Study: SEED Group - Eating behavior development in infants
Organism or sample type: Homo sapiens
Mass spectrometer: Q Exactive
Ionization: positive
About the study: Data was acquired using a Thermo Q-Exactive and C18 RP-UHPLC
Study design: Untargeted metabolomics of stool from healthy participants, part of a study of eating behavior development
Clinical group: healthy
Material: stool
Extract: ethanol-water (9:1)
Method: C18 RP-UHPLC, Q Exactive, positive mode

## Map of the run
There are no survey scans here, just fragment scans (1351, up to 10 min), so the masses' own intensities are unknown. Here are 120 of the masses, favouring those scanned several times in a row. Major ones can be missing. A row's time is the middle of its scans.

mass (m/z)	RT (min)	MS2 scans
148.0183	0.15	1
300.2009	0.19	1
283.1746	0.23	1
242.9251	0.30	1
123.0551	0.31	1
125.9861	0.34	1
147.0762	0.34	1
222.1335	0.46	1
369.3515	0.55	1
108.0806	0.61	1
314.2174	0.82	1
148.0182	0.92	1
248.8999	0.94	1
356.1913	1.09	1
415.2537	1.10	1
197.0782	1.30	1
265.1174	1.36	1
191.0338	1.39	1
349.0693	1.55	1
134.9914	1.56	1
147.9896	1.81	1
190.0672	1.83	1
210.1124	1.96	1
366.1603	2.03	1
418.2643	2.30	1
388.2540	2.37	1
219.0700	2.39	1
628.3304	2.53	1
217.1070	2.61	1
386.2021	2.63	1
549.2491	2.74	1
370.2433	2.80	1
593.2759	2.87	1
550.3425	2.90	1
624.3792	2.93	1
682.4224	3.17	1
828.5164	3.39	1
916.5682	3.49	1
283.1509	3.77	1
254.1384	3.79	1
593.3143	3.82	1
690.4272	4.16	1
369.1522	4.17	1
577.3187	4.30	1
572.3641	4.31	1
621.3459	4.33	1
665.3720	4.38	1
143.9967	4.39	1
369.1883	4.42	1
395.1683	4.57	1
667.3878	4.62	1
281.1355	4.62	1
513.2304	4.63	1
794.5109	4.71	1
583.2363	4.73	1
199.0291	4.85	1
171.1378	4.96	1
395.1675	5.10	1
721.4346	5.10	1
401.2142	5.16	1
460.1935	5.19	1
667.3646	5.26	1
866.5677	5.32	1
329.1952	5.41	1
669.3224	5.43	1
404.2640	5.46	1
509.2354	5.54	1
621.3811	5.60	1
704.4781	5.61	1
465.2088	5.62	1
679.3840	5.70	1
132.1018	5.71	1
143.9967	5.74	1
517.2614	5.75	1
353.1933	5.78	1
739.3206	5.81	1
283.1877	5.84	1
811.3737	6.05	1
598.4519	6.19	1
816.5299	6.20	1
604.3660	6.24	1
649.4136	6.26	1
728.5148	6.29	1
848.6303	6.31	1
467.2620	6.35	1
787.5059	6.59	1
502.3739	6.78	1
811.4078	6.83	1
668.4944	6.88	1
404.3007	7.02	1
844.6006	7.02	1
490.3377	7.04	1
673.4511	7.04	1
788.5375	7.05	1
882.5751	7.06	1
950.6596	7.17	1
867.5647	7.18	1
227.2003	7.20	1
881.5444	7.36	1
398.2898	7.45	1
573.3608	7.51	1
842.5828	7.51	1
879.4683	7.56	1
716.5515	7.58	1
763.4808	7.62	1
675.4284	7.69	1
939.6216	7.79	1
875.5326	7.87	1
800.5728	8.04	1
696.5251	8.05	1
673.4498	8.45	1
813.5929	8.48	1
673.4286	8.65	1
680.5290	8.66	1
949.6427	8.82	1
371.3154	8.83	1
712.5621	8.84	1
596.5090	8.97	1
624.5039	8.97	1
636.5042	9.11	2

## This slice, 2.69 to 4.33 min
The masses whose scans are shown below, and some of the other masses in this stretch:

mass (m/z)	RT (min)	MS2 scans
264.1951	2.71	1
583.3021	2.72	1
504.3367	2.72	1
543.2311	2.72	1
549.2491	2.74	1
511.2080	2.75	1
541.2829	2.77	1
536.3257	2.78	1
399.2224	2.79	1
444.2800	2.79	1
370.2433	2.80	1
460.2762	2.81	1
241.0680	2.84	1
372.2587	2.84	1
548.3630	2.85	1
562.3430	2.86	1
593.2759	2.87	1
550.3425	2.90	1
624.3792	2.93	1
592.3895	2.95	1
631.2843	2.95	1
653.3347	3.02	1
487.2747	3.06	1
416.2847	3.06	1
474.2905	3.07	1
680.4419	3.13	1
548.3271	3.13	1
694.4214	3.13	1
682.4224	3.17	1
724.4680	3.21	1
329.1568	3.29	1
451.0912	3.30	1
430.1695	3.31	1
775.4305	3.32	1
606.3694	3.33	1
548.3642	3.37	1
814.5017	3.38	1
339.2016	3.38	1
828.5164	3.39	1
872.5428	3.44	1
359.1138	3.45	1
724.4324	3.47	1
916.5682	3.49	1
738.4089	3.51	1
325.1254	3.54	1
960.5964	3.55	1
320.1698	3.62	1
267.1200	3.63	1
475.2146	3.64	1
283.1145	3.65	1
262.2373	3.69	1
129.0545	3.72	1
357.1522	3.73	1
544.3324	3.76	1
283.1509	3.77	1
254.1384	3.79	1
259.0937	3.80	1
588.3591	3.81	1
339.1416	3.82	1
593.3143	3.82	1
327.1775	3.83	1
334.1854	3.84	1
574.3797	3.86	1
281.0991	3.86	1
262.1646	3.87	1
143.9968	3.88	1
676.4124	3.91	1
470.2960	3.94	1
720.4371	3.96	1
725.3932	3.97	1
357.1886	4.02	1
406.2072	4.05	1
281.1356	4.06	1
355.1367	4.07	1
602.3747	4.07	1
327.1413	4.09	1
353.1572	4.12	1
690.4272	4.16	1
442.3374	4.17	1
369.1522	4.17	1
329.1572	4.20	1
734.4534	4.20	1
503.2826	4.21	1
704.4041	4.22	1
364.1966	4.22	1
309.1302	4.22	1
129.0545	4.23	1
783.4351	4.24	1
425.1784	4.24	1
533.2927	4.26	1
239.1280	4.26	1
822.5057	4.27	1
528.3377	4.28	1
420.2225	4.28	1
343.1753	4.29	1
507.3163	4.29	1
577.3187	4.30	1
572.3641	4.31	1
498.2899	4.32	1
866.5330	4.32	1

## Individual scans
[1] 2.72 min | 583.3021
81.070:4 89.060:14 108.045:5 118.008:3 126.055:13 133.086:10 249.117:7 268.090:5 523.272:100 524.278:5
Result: Low-mass fragments fit 126.055 C6H8NO2+, 108.045 C6H6NO+, 89.060 C4H9O2+.

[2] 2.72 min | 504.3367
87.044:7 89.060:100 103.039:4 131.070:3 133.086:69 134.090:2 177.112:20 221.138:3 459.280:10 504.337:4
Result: Neutral losses: C2H7N to 459.280. Fragments: 459.280 C20H43O11+, 89.060 C4H9O2+. Tentatively CCOCCOCCOCCOCCOCCOCCOCCOCCOCCOCCO (C22H46O11, [M+NH4]+). (p = 0.64). Class: Organooxygen compounds.
Structure candidates for C22H46O11 [M+NH4]+, most likely first: CCOCCOCCOCCOCCOCCOCCOCCOCCOCCOCCO (0.64) | OCCOCCOCCOCCOCCCCOCCOCCOCCOCCOCCO (0.03) | not listed (0.33)

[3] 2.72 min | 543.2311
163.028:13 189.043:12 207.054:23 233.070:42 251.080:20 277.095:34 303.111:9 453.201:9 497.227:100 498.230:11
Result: Neutral losses: CH2O2 to 497.227. Ion formula probably C26H36N2NaO9+. Another ion of the same compound would help confirm this. (p = 0.72)

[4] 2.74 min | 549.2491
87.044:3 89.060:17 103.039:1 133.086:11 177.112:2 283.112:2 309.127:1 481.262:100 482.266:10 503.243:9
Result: Low-mass fragments fit 89.060 C4H9O2+. Commonly read as 89.060 (polyethylene glycol unit), though other structures fit. Tentative formulas, best first: C27H42NaO8S+, score 0.08.

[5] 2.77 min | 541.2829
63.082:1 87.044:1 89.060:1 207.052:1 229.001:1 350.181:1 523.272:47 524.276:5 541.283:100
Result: Neutral losses: H2O to 523.272. Ion formula probably C22H46NaO13+. This scan alone may not settle the call. (p = 0.84).
Structure candidates for C22H46O13 [M+Na]+, most likely first: OCCOCCOCCOCCOCCOCCOCCOCCOCCOCCOCC(O)O (in silico) (0.06) | OCCOCCOCCOCCOCCOCCOCCOCCOCCOCCOCCOO (in silico) (0.05) | not listed (0.89)

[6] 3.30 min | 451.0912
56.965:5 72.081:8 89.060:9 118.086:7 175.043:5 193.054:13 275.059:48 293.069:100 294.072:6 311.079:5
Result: Neutral losses: C6H8O6 to 275.059. Low-mass fragments fit 118.086 C5H12NO2+, 89.060 C4H9O2+, 72.081 C4H10N+. Tentative formulas, best first: C18H19N4O8S+, score 0.30.

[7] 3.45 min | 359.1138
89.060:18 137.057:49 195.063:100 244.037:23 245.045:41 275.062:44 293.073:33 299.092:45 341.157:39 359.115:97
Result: Neutral losses: C2H4O2 to 299.092. Ion formula probably C16H23O7S+. This scan alone may not settle the call.

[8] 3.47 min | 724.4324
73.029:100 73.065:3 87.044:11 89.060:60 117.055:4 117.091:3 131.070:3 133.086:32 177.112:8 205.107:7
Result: Fragment formulas: 89.060 C4H9O2+, 73.029 C3H5O2+. Likely formula C31H62O17 ([M+NH4]+, ion C31H66NO17+). (p = 0.82). Class: Carboxylic acids and derivatives.
Structure candidates for C31H62O17 [M+NH4]+, most likely first: O=C(O)CCOCCOCCOCCOCCOCCOCCOCCOCCOCCOCCOCCOCCOCCOCCO (0.15) | O=COCCOCCOCCOCCOCCOCCOCCOCCOCCOCCOCCOCCOCCOCCOCCO (in silico) (0.10) | COC(=O)COCCOCCOCCOCCOCCOCCOCCOCCOCCOCCOCCOCCOCCOCCO (0.08) | not listed (0.67)

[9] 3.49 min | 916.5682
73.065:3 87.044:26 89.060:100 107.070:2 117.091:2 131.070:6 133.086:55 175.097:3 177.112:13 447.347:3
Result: Assigned product ions: 131.070 C6H11O3+, 89.060 C4H9O2+, 87.044 C4H7O2+. [M+NH4]+ of C40H82O21, probably OCCOCCOCCOCCOCCOCCOCCOCCOCCOCCOCCOCCOCCOCCOCCOCCOCCOCCOCCOCCO. (p = 0.77).
Structure candidates for C40H82O21 [M+NH4]+, most likely first: OCCOCCOCCOCCOCCOCCOCCOCCOCCOCCOCCOCCOCCOCCOCCOCCOCCOCCOCCOCCO (0.77) | not listed (0.23)

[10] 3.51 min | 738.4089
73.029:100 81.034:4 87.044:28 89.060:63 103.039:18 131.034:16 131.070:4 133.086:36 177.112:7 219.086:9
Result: Assigned ions: 103.039 C4H7O3+, 89.060 C4H9O2+, 87.044 C4H7O2+, 73.029 C3H5O2+. Likely formula C31H60O18 ([M+NH4]+, ion C31H64NO18+). (p = 0.80). Class: Carboxylic acids and derivatives.
Structure candidates for C31H60O18 [M+NH4]+, most likely first: COC(=O)COCCOCCOCCOCCOCCOCCOCCOCCOCCOCCOCCOCCOCCOCC(=O)O (0.21) | O=COCCOCCOCCOCCOCCOCCOCCOCCOCCOCCOCCOCCOCCOCCOCC(=O)O (in silico) (0.06) | not listed (0.73)

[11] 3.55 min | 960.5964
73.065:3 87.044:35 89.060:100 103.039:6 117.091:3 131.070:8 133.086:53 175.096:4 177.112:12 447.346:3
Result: [M+NH4]+ of C42H86O22, probably OCCOCCOCCOCCOCCOCCOCCOCCOCCOCCOCCOCCOCCOCCOCCOCCOCCOCCOCCOCCOCCO. This scan alone may not settle the call. (p = 0.71).
Structure candidates for C42H86O22 [M+NH4]+, most likely first: OCCOCCOCCOCCOCCOCCOCCOCCOCCOCCOCCOCCOCCOCCOCCOCCOCCOCCOCCOCCOCCO (0.71) | not listed (0.29)

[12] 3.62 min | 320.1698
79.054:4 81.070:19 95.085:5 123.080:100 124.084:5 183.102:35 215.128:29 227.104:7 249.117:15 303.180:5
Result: Fragment formulas: 183.102 C10H15O3+, 123.080 C8H11O+. Likely formula C14H22O7 ([M+NH4]+, ion C14H26NO7+). (p = 0.76)

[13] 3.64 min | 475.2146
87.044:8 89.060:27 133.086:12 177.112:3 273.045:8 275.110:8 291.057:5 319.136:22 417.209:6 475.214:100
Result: Low-mass fragments fit 89.060 C4H9O2+, 87.044 C4H7O2+. Commonly read as 89.060 (polyethylene glycol unit), though other structures fit. Tentative formulas, best first: C17H35N2O13+, score 0.30.

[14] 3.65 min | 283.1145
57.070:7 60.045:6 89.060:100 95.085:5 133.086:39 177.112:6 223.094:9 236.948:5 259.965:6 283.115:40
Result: Fragment formulas: 223.094 C10H16NaO4+, 95.085 C7H11+, 89.060 C4H9O2+, 57.070 C4H9+. Likely formula C12H20O6 ([M+Na]+, ion C12H20NaO6+). (p = 0.85)

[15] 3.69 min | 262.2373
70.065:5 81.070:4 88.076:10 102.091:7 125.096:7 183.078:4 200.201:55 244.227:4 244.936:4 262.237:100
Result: Tentatively 2-[2-(2-hydroxyethoxy)ethyl-octylamino]ethanol, CCCCCCCCN(CCO)CCOCCO (C14H31NO3, [M+H]+). (p = 0.55).
Structure candidates for C14H31NO3 [M+H]+, most likely first: 2-[2-(2-hydroxyethoxy)ethyl-octylamino]ethanol, CCCCCCCCN(CCO)CCOCCO (0.55) | not listed (0.45)

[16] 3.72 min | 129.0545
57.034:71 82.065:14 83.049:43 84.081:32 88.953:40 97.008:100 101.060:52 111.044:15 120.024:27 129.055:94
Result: Neutral losses: H2O to 111.044, CO to 101.060, CH2O2 to 83.049. Low-mass fragments fit 111.044 C6H7O2+, 101.060 C5H9O2+, 83.049 C5H7O+, 57.034 C3H5O+.

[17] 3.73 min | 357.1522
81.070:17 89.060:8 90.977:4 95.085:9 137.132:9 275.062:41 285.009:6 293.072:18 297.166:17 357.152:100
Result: Ion formula probably C15H26NaO8+. Another ion of the same compound would help confirm this.

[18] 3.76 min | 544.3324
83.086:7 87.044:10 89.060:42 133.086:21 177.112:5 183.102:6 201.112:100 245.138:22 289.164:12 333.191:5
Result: Fragment formulas: 289.164 C14H25O6+, 245.138 C12H21O5+, 201.112 C10H17O4+, 89.060 C4H9O2+. Tentatively O=C(CCCCCCC(=O)OCCOCCOCCOCCO)OCCOCCOCCOCCO (C24H46O12, [M+NH4]+). (p = 0.61). Class: Fatty Acyls.
Structure candidates for C24H46O12 [M+NH4]+, most likely first: O=C(CCCCCCC(=O)OCCOCCOCCOCCO)OCCOCCOCCOCCO (0.61) | not listed (0.39)

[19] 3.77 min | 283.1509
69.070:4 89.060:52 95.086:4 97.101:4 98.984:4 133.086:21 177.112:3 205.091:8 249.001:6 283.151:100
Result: Ion formula probably C13H24NaO5+. Another ion of the same compound would help confirm this. (p = 0.52)

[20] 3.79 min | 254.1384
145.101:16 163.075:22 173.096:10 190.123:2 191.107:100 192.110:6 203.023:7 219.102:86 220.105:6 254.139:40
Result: Assigned product ions: 219.102 C13H15O3+, 191.107 C12H15O2+, 163.075 C10H11O2+, 145.101 C11H13+. Best structure, with high confidence: Ibuprofen carboxy acid, CC(Cc1ccc(C(C)C(=O)O)cc1)C(=O)O (C13H16O4, [M+NH4]+). (p = 0.92). Class: Phenylpropanoic acids.
Structure candidates for C13H16O4 [M+NH4]+, most likely first: Ibuprofen carboxy acid, CC(Cc1ccc(C(C)C(=O)O)cc1)C(=O)O (0.92) | not listed (0.08)

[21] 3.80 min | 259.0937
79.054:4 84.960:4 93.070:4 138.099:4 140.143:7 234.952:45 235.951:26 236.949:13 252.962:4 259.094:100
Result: Appears at about the same time as scan 20, and together they fit one molecule, C13H16O4, as [M+NH4]+ there and [M+Na]+ here. So this ion is probably C13H16NaO4+.

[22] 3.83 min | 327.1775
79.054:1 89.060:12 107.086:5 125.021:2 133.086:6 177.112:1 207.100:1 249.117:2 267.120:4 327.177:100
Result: Likely formula C15H28O6 ([M+Na]+, ion C15H28NaO6+). This scan alone may not settle the call. (p = 0.75)

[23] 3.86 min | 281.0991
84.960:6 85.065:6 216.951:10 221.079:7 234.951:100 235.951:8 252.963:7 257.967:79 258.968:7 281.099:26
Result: Ion formula probably C12H18NaO6+. This scan alone may not settle the call. Much of the strong signal is not assigned to this ion.

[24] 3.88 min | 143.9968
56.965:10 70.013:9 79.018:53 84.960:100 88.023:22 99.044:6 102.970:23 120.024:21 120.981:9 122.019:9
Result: Reads as inorganic or metal-containing ion. This scan alone may not settle the call. (p = 0.78)

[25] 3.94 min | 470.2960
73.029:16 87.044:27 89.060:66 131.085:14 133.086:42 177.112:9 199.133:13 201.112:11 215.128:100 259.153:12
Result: Likely formula C21H40O10 ([M+NH4]+, ion C21H44NO10+). (p = 0.88).
Structure candidates for C21H40O10 [M+NH4]+, most likely first: O=C(O)CCCCCCCC(=O)OCCOCCOCCOCCOCCOCCO (in silico) (0.19) | not listed (0.81)

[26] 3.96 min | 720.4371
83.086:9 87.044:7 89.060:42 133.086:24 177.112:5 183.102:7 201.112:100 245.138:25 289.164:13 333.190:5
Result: Fragments: 289.164 C14H25O6+, 245.138 C12H21O5+, 201.112 C10H17O4+, 183.102 C10H15O3+, 89.060 C4H9O2+, 83.086 C6H11+. Likely formula C32H62O16 ([M+NH4]+, ion C32H66NO16+). (p = 0.90).
Structure candidates for C32H62O16 [M+NH4]+, most likely first: O=C(CCCCCCC(=O)OCCOCCOCCOCCOCCOCCO)OCCOCCOCCOCCOCCOCCO (in silico) (0.08) | O=C(O)CCCCCCC(=O)OCCOCCOCCOCCOCCOCCOCCOCCOCCOCCOCCOCCO (in silico) (0.08) | not listed (0.84)

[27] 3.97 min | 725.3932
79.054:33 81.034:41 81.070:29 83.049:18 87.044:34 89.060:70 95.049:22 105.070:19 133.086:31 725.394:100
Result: Comes out with scan 26, and together they fit one molecule, C32H62O16, as [M+NH4]+ there and [M+Na]+ here. The ion is then C32H62NaO16+.

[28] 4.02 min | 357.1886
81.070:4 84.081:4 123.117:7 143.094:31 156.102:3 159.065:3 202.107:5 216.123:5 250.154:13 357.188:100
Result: Low-mass fragments fit 156.102 C8H14NO2+, 123.117 C9H15+, 84.081 C5H10N+, 81.070 C6H9+.

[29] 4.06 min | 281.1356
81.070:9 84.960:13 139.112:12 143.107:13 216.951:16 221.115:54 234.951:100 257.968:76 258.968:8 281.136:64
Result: Reads as metal adduct ion. (p = 0.56)

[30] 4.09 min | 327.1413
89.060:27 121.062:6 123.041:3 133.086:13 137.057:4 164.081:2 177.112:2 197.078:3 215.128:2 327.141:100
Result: Ion formula probably C14H24NaO7+. Another ion of the same compound would help confirm this. (p = 0.69)

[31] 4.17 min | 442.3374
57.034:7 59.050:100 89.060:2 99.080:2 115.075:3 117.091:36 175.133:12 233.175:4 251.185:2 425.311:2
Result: Fragment formulas: 117.091 C6H13O2+, 59.050 C3H7O+. [M+NH4]+ of C21H44O8, probably PPG (7), CC(O)COC(C)COC(C)COC(C)COC(C)COC(C)COC(C)CO. (p = 0.86). Class: Organooxygen compounds.
Structure candidates for C21H44O8 [M+NH4]+, most likely first: PPG (7), CC(O)COC(C)COC(C)COC(C)COC(C)COC(C)COC(C)CO (0.86) | CC(O)COCC(C)OCC(C)OCC(C)OCC(C)OCC(C)OCC(C)O (0.03) | not listed (0.11)

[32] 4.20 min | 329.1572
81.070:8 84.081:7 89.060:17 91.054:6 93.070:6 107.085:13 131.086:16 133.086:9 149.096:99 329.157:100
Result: Ion formula probably C14H26NaO7+. Another ion of the same compound would help confirm this. (p = 0.68)

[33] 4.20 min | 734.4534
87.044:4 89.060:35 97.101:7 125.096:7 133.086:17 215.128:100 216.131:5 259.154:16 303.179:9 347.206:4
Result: Assigned ions: 303.179 C15H27O6+, 259.154 C13H23O5+, 215.128 C11H19O4+, 125.096 C8H13O+, 97.101 C7H13+, 89.060 C4H9O2+. Likely formula C33H64O16 ([M+NH4]+, ion C33H68NO16+). (p = 0.86)

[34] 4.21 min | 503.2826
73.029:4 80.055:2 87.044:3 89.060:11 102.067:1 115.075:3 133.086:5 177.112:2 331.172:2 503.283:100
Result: Likely formula C23H44O10 ([M+Na]+, ion C23H44NaO10+). Another ion of the same compound would help confirm this. (p = 0.75)

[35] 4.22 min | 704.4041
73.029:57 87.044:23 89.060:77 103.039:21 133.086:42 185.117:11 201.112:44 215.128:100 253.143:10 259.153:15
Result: Assigned ions: 215.128 C11H19O4+, 201.112 C10H17O4+, 103.039 C4H7O3+, 89.060 C4H9O2+, 87.044 C4H7O2+, 73.029 C3H5O2+. Likely formula C31H58O16 ([M+NH4]+, ion C31H62NO16+). (p = 0.90).
Structure candidates for C31H58O16 [M+NH4]+, most likely first: O=C(O)CCCCCCCC(=O)OCCOCCOCCOCCOCCOCCOCCOCCOCCOCCOCC(=O)O (in silico) (0.22) | not listed (0.78)

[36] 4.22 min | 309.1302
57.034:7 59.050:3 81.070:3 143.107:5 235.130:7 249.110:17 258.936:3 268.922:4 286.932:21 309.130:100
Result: Neutral losses: C2H4O2 to 249.110, C2H2O3 to 235.130. Likely formula C14H22O6 ([M+Na]+, ion C14H22NaO6+). This scan alone may not settle the call. (p = 0.73)

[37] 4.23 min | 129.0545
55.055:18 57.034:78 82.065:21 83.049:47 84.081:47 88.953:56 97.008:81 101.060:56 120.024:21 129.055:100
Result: Neutral losses: CO to 101.060, CH2O2 to 83.049, C2H2O3 to 55.055. Low-mass fragments fit 101.060 C5H9O2+, 83.049 C5H7O+, 57.034 C3H5O+, 55.055 C4H7+.

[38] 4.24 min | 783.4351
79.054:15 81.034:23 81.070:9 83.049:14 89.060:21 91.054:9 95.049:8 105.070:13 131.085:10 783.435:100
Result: Likely formula C35H68O17 ([M+Na]+, ion C35H68NaO17+). Another ion of the same compound would help confirm this. (p = 0.76)

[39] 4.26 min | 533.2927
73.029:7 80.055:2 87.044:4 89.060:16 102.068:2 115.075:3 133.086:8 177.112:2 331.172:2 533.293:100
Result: Likely formula C24H46O11 ([M+Na]+, ion C24H46NaO11+). Another ion of the same compound would help confirm this. (p = 0.75)

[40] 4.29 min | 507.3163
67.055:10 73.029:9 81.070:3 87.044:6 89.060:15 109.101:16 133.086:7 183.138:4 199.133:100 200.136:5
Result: Tentative formulas, best first: C25H47O10+, score 0.82. Top candidate: [M+H]+ of C25H46O10. Assuming C25H47O10+: fragment formulas: 199.133 C11H19O3+, 109.101 C8H13+, 89.060 C4H9O2+.

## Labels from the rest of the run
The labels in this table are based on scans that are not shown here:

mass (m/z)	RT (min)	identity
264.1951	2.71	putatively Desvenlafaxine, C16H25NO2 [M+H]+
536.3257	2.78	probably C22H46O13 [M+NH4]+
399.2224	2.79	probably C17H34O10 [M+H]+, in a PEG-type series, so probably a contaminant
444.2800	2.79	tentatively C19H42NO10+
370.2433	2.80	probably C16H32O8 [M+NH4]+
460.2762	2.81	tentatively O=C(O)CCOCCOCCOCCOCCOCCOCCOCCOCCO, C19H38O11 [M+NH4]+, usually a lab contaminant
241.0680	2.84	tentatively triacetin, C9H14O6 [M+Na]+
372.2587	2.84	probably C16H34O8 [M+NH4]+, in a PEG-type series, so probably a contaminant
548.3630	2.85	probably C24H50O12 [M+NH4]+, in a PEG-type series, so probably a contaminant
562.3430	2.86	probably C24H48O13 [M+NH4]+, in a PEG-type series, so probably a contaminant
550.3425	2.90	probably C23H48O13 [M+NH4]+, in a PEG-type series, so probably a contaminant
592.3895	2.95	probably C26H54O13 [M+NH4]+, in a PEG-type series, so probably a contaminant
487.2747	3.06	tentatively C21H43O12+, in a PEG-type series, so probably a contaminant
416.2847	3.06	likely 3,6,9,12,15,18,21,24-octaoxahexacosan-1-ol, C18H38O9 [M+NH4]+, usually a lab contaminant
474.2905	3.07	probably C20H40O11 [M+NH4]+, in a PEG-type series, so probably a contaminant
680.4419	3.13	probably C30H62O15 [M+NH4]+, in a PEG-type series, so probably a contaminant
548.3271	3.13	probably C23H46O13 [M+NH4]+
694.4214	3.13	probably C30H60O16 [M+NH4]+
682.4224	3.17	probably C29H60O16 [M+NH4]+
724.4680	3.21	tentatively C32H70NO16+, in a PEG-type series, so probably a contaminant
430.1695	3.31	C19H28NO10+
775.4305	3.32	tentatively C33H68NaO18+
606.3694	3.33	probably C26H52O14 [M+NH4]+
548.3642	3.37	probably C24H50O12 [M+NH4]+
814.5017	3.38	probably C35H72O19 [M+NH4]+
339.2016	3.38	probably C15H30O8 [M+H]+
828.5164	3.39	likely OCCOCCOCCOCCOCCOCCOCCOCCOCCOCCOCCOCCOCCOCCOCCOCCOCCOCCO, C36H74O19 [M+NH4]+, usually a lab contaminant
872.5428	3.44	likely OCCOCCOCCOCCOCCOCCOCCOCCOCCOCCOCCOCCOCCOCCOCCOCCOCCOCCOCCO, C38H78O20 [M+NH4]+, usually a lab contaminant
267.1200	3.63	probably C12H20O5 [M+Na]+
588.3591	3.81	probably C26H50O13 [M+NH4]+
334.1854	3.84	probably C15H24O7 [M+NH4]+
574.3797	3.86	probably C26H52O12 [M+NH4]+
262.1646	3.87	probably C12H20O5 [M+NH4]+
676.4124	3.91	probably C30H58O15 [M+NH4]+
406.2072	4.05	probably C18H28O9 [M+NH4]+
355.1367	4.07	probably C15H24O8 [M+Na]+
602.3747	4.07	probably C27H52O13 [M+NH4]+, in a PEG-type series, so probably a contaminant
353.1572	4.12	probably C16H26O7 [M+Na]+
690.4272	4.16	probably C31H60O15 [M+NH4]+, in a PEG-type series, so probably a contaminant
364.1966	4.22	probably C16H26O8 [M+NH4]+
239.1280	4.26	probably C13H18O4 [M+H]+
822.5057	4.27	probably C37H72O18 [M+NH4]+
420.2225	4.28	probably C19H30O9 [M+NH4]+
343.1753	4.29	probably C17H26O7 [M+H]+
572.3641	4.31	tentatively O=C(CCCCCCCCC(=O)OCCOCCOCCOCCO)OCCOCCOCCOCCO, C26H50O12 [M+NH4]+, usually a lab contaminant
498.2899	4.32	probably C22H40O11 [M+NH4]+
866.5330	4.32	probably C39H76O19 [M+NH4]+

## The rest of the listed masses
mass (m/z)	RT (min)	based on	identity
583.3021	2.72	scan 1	unknown
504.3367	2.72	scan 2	tentatively CCOCCOCCOCCOCCOCCOCCOCCOCCOCCOCCO, C22H46O11 [M+NH4]+, usually a lab contaminant
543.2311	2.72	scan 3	tentatively C26H36N2NaO9+
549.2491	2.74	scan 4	unknown
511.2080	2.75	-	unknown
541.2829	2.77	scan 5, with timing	probably [M+Na]+ of the molecule that gives 536.3257 (C22H46O13)
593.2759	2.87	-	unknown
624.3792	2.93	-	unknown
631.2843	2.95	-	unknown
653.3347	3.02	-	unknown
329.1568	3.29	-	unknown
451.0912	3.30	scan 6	unknown
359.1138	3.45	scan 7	tentatively C16H23O7S+
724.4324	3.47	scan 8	probably C31H62O17 [M+NH4]+
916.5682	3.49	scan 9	likely OCCOCCOCCOCCOCCOCCOCCOCCOCCOCCOCCOCCOCCOCCOCCOCCOCCOCCOCCOCCO, C40H82O21 [M+NH4]+, usually a lab contaminant
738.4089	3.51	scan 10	probably C31H60O18 [M+NH4]+
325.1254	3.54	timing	probably [M+Na]+ of the molecule that gives 320.1698 (C14H22O7)
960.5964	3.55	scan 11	likely OCCOCCOCCOCCOCCOCCOCCOCCOCCOCCOCCOCCOCCOCCOCCOCCOCCOCCOCCOCCOCCO, C42H86O22 [M+NH4]+, usually a lab contaminant
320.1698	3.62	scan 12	probably C14H22O7 [M+NH4]+
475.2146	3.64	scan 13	unknown
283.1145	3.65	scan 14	probably C12H20O6 [M+Na]+
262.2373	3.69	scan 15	tentatively 2-[2-(2-hydroxyethoxy)ethyl-octylamino]ethanol, C14H31NO3 [M+H]+, usually a lab contaminant
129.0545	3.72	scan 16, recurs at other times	unknown (perhaps background, or a peak's tail)
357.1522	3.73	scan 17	tentatively C15H26NaO8+
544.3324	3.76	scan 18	tentatively O=C(CCCCCCC(=O)OCCOCCOCCOCCO)OCCOCCOCCOCCO, C24H46O12 [M+NH4]+, usually a lab contaminant
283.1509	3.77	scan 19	tentatively C13H24NaO5+
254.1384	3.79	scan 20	Ibuprofen carboxy acid, C13H16O4 [M+NH4]+
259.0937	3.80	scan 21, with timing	probably [M+Na]+ of the molecule that gives 254.1384 (Ibuprofen carboxy acid)
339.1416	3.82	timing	probably [M+Na]+ of the molecule that gives 334.1854 (C15H24O7)
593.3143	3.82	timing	probably [M+Na]+ of the molecule that gives 588.3591 (C26H50O13)
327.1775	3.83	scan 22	probably C15H28O6 [M+Na]+
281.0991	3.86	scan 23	tentatively C12H18NaO6+ (the spectrum may be mixed)
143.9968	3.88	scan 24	probably an inorganic or metal-containing ion
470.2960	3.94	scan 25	probably C21H40O10 [M+NH4]+
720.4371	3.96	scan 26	probably C32H62O16 [M+NH4]+
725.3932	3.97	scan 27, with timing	probably [M+Na]+ of the molecule that gives 720.4371 (C32H62O16)
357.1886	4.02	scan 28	unknown
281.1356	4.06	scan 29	probably a metal adduct ion
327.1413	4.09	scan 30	tentatively C14H24NaO7+
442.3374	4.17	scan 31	likely PPG (7), C21H44O8 [M+NH4]+, usually a lab contaminant
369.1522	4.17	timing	probably [M+Na]+ of the molecule that gives 364.1966 (C16H26O8)
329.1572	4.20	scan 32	tentatively C14H26NaO7+
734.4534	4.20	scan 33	probably C33H64O16 [M+NH4]+, in a PEG-type series, so probably a contaminant
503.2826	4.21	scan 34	probably C23H44O10 [M+Na]+, in a PEG-type series, so probably a contaminant
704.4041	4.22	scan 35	probably C31H58O16 [M+NH4]+
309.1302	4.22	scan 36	probably C14H22O6 [M+Na]+
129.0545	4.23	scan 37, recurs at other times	unknown (perhaps background, or a peak's tail)
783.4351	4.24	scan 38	probably C35H68O17 [M+Na]+
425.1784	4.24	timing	probably [M+Na]+ of the molecule that gives 420.2225 (C19H30O9)
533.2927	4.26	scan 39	probably C24H46O11 [M+Na]+, in a PEG-type series, so probably a contaminant
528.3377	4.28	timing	probably [M+NH4]+ of the molecule that gives 533.2927 (C24H46O11), in a PEG-type series, so probably a contaminant
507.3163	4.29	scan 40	unknown
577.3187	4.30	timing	probably [M+Na]+ of the molecule that gives 572.3641 (tentatively O=C(CCCCCCCCC(=O)OCCOCCOCCOCCO)OCCOCCOCCOCCO), usually a lab contaminant

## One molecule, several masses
- At 2.78 min, 2 masses probably come from one molecule, C22H46O13: 536.3257 [M+NH4]+ and 541.2829 [M+Na]+.
- At 3.62 min, 2 masses probably come from one molecule, C14H22O7: 320.1698 [M+NH4]+ and 325.1254 [M+Na]+.
- At 3.79 min, 2 masses probably come from one molecule, Ibuprofen carboxy acid (C13H16O4): 254.1384 [M+NH4]+ and 259.0937 [M+Na]+.
- At 3.81 min, 2 masses probably come from one molecule, C26H50O13: 588.3591 [M+NH4]+ and 593.3143 [M+Na]+.
- At 3.84 min, 2 masses probably come from one molecule, C15H24O7: 334.1854 [M+NH4]+ and 339.1416 [M+Na]+.
- At 3.96 min, 2 masses probably come from one molecule, C32H62O16: 720.4371 [M+NH4]+ and 725.3932 [M+Na]+.
- At 4.22 min, 2 masses probably come from one molecule, C16H26O8: 364.1966 [M+NH4]+ and 369.1522 [M+Na]+.
- At 4.26 min, 2 masses probably come from one molecule, C24H46O11, in a PEG-type series, so probably a contaminant: 533.2927 [M+Na]+ and 528.3377 [M+NH4]+.
- At 4.28 min, 2 masses probably come from one molecule, C19H30O9: 420.2225 [M+NH4]+ and 425.1784 [M+Na]+.
- At 4.31 min, 2 masses probably come from one molecule, tentatively O=C(CCCCCCCCC(=O)OCCOCCOCCOCCO)OCCOCCOCCOCCO (C26H50O12), usually a lab contaminant: 572.3641 [M+NH4]+ and 577.3187 [M+Na]+.